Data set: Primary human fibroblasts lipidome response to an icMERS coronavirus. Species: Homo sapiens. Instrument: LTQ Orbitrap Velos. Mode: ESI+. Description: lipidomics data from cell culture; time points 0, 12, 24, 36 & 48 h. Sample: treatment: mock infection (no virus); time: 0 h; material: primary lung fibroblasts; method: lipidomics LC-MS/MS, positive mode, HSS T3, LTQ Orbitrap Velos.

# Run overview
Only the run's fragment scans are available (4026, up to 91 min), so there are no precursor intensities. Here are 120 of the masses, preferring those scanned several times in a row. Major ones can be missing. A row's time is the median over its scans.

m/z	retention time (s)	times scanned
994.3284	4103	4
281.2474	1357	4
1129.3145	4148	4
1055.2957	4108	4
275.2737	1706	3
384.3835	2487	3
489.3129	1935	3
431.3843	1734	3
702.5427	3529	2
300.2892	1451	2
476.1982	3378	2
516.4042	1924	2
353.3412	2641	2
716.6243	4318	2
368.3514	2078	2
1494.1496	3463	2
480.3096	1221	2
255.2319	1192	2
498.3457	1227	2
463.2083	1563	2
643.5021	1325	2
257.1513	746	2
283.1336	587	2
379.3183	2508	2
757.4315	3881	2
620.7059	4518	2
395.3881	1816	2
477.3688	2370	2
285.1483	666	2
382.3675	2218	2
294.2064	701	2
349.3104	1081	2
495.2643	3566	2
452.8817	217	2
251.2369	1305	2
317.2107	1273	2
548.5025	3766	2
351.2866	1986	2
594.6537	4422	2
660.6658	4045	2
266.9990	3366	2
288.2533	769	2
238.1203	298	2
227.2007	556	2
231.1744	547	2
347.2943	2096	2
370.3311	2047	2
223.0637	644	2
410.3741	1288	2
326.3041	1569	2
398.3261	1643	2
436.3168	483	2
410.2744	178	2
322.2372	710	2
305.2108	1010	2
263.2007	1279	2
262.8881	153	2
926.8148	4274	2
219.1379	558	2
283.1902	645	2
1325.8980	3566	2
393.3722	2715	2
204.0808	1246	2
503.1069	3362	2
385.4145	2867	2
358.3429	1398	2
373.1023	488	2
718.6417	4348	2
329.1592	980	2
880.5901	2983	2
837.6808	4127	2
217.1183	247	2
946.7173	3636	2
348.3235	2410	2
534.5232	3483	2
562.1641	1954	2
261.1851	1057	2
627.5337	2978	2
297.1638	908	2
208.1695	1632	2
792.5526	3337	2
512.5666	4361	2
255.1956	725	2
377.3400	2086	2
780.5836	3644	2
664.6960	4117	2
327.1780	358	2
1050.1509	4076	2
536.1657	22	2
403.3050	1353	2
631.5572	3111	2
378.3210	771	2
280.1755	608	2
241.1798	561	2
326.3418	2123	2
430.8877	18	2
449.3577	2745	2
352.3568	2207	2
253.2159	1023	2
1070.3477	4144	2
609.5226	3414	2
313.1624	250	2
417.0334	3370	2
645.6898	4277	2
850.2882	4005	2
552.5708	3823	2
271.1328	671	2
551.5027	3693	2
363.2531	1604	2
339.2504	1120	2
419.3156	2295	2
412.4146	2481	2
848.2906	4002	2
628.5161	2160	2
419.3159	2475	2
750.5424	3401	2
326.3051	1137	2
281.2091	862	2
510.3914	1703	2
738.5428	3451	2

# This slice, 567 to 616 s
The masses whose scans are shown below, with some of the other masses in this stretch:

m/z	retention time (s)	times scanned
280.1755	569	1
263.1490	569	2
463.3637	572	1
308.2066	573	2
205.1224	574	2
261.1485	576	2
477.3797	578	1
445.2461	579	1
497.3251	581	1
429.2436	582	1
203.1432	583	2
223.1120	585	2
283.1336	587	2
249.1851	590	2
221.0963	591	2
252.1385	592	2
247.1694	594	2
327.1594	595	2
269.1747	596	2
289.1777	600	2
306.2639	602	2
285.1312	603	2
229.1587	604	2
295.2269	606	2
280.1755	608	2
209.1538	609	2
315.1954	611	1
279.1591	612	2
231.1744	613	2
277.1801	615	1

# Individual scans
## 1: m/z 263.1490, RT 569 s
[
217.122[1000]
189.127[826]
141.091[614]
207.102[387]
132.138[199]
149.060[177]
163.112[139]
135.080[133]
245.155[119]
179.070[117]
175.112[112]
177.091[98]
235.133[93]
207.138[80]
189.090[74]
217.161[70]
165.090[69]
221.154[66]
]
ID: Small ions: 141.091 C8H13O2+, 132.138 C7H18NO+.

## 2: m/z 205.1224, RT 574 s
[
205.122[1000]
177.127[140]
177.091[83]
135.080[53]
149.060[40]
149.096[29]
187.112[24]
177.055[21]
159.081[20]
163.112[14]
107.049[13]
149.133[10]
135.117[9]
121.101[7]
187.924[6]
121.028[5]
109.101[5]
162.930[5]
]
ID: The ion is C13H17O2+.
Peaks:
107.049: C7H7O+
121.101: C9H13+
135.080: C9H11O+
135.117: C10H15+
149.060: C9H9O2+
149.096: C10H13O+
149.133: C11H17+
159.081: C11H11O+
163.112: C11H15O+
177.091: C11H13O2+
177.127: C12H17O+
187.112: C13H15O+
205.122: C13H17O2+ precursor

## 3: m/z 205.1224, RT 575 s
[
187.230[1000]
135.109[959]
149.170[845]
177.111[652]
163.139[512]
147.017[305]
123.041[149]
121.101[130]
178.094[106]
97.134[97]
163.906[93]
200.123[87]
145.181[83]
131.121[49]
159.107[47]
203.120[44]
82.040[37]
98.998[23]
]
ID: The ion is C13H17O2+. A better scan would help confirm this. Much of the strong signal is not assigned to this ion.

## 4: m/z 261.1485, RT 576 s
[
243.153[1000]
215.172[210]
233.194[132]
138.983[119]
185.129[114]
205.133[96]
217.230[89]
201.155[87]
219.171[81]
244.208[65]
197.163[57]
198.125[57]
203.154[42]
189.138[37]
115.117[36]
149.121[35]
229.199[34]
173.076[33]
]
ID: The ion is C16H21O3+. A better scan would help confirm this. Much of the strong signal is not assigned to this ion.

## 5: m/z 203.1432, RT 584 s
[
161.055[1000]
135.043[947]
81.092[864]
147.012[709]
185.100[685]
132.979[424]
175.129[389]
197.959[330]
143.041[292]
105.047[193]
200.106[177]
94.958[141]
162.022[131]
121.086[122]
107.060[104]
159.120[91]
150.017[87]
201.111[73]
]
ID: The ion is C14H19O+. A better scan would help confirm this. Much of the strong signal is not assigned to this ion.

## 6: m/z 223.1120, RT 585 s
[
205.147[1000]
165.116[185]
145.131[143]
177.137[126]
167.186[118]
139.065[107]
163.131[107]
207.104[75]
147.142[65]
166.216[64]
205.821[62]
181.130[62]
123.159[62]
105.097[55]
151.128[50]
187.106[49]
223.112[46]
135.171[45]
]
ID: The ion is C16H15O+. A better scan would help confirm this. Much of the strong signal is not assigned to this ion.

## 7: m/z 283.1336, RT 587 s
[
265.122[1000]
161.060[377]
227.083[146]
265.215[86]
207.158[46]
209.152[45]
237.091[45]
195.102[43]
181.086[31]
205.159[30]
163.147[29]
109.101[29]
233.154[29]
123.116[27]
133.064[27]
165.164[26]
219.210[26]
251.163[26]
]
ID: Likely formula C18H18O3 ([M+H]+, ion C18H19O3+).
Peaks:
161.060: C10H9O2+
195.102: C11H15O3+
237.091: C16H13O2+
265.122: C18H17O2+

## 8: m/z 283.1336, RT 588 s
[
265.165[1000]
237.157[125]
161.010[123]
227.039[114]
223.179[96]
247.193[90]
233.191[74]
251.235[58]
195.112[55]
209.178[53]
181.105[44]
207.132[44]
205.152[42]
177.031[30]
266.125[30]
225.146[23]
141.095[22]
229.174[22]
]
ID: The ion is C18H19O3+. A better scan would help confirm this. Much of the strong signal is not assigned to this ion.

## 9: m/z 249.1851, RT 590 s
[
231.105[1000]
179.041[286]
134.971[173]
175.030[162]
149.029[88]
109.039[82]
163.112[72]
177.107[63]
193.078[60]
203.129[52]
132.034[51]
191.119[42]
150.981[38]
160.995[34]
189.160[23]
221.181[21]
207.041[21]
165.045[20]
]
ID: The ion is C16H25O2+. A better scan would help confirm this. Much of the strong signal is not assigned to this ion.

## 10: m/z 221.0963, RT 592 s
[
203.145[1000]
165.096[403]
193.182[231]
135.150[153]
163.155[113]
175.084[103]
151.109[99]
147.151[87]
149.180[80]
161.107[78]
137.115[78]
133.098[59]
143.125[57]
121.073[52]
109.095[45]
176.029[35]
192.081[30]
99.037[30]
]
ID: The ion is C16H13O+. A better scan would help confirm this. Much of the strong signal is not assigned to this ion.

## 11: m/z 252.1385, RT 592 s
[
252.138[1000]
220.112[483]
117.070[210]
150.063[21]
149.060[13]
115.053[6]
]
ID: The ion is C17H18NO+.
Peaks:
117.070: C9H9+
220.112: C16H14N+
252.138: C17H18NO+ precursor

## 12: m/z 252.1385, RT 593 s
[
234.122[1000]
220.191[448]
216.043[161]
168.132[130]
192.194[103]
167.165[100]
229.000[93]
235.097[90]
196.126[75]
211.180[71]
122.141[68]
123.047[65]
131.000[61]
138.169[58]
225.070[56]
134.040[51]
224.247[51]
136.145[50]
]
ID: The ion is C17H18NO+. A better scan would help confirm this. Much of the strong signal is not assigned to this ion.

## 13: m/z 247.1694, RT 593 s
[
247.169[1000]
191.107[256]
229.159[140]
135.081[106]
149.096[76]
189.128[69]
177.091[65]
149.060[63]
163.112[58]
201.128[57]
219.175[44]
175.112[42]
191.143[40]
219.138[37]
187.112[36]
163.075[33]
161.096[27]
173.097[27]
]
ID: The ion is C16H23O2+.
Peaks:
135.081: C9H11O+
149.060: C9H9O2+
149.096: C10H13O+
161.096: C11H13O+
163.075: C10H11O2+
163.112: C11H15O+
173.097: C12H13O+
175.112: C12H15O+
177.091: C11H13O2+
187.112: C13H15O+
189.128: C13H17O+
191.107: C12H15O2+
191.143: C13H19O+
201.128: C14H17O+
219.138: C14H19O2+
219.175: C15H23O+
229.159: C16H21O+
247.169: C16H23O2+ precursor

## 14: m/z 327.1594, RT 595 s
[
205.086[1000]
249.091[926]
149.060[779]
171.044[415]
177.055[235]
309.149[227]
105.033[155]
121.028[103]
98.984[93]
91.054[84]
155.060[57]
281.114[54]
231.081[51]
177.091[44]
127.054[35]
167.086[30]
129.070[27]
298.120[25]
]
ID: The ion is C20H23O4+.
Peaks:
91.054: C7H7+
105.033: C7H5O+
121.028: C7H5O2+
149.060: C9H9O2+
171.044: C11H7O2+
177.055: C10H9O3+
177.091: C11H13O2+
205.086: C12H13O3+
231.081: C17H11O+
249.091: C17H13O2+
309.149: C20H21O3+

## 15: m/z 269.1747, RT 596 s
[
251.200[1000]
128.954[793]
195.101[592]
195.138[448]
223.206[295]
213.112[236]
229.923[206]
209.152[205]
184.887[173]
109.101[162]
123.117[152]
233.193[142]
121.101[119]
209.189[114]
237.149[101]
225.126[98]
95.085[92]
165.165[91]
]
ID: Precursor loses CH4O to 237.149, C4H8 to 213.112, C6H10O4 to 123.117. Small ions: 123.117 C9H15+, 121.101 C9H13+, 109.101 C8H13+, 95.085 C7H11+.

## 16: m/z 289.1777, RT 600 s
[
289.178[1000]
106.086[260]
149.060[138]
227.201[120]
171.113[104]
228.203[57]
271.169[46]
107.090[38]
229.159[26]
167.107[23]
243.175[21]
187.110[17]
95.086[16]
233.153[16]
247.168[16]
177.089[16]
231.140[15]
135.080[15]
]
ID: Small ions: 135.080 C9H11O+, 95.086 C7H11+.

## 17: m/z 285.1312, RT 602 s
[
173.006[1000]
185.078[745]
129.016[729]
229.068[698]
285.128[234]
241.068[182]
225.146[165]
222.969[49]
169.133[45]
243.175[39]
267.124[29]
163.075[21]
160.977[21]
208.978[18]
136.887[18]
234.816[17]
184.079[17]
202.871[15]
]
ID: Likely formula C12H22O6 ([M+Na]+, ion C12H22NaO6+).
Peaks:
129.016: C3H6NaO4+
173.006: C4H6NaO6+
185.078: C7H14NaO4+
229.068: C8H14NaO6+
241.068: C9H14NaO6+
285.128: C12H22NaO6+ precursor

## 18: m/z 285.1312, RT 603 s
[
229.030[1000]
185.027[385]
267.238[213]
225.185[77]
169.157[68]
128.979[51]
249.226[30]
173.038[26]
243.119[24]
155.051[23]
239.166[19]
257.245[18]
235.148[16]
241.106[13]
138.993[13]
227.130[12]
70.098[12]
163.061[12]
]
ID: The ion is C12H22NaO6+. A better scan would help confirm this. Much of the strong signal is not assigned to this ion.

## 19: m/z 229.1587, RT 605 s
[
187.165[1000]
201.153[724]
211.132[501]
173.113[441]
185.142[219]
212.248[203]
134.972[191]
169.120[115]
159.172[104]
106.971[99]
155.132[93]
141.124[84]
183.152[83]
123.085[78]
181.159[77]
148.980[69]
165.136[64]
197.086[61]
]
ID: The ion is C16H21O+. A better scan would help confirm this. Much of the strong signal is not assigned to this ion.

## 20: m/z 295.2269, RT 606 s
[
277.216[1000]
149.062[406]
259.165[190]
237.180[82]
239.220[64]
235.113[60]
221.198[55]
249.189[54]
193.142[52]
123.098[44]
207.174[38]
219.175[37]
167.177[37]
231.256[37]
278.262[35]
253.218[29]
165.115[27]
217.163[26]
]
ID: The ion is C18H31O3+.
Peaks:
277.216: C18H29O2+

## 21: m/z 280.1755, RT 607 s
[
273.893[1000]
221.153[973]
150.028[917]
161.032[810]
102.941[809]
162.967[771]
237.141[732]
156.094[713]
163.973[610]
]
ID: Elutes with scan 17, and together they fit one molecule, C12H22O6, as [M+Na]+ there and [M+NH4]+ here. So this ion is probably C12H26NO6+.

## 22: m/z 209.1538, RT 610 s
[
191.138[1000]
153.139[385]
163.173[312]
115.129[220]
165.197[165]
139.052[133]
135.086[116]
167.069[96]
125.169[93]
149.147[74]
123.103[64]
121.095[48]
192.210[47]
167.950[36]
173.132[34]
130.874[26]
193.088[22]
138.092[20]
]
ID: The ion is C13H21O2+. A better scan would help confirm this. Much of the strong signal is not assigned to this ion.

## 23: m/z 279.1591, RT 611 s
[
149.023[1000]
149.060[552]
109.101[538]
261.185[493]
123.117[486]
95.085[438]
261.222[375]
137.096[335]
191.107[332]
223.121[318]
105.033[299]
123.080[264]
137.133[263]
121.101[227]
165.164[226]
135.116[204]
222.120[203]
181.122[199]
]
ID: Likely formula C16H22O4 ([M+H]+, ion C16H23O4+).
Candidates for C16H22O4 [M+H]+, with the chance of each:
5% Dibutyl terephthalate, CCCCOC(=O)c1ccc(C(=O)OCCCC)cc1
5% Dibutyl phthalate, CCCCOC(=O)c1ccccc1C(=O)OCCCC
90% not listed
Peaks:
95.085: C7H11+
105.033: C7H5O+
109.101: C8H13+
121.101: C9H13+
123.080: C8H11O+
123.117: C9H15+
135.116: C10H15+
137.096: C9H13O+
137.133: C10H17+
149.023: C8H5O3+
149.060: C9H9O2+
165.164: C12H21+
181.122: C11H17O2+
191.107: C12H15O2+

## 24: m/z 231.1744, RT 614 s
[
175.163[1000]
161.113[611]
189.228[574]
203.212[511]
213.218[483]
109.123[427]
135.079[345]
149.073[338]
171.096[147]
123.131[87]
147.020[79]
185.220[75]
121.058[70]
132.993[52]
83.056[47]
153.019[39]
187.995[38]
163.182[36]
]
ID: The ion is C16H23O+. A better scan would help confirm this. Much of the strong signal is not assigned to this ion.

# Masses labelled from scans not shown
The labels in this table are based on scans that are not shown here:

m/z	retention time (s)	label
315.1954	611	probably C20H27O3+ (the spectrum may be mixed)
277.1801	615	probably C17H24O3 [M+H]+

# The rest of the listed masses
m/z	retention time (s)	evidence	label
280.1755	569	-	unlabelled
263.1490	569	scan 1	unlabelled
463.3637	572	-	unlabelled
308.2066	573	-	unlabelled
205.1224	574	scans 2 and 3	C13H17O2+
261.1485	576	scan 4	probably C16H21O3+ (the spectrum may be mixed)
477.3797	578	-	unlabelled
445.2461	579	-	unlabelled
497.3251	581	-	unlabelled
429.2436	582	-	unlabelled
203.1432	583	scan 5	probably C14H19O+ (the spectrum may be mixed)
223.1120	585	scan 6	probably C16H15O+ (the spectrum may be mixed)
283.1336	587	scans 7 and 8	probably C18H18O3 [M+H]+
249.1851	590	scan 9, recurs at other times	probably C16H25O2+ (the spectrum may be mixed) (perhaps background, or a peak's tail)
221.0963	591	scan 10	probably C16H13O+ (the spectrum may be mixed)
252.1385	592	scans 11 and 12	C17H18NO+
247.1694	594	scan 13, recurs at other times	C16H23O2+ (perhaps background, or a peak's tail)
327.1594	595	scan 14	C20H23O4+
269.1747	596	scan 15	unlabelled
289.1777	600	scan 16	unlabelled
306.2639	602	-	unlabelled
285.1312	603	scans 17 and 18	probably C12H22O6 [M+Na]+
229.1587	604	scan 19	probably C16H21O+ (the spectrum may be mixed)
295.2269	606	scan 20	C18H31O3+
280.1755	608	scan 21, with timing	probably [M+NH4]+ of the molecule that gives 285.1312 (C12H22O6)
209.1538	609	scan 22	probably C13H21O2+ (the spectrum may be mixed)
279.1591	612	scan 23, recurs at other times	probably C16H22O4 [M+H]+ (perhaps background, or a peak's tail)
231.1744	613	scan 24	probably C16H23O+ (the spectrum may be mixed)

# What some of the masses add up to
- At 603 s, 2 masses probably come from one molecule, C12H22O6: 285.1312 [M+Na]+ and 280.1755 [M+NH4]+.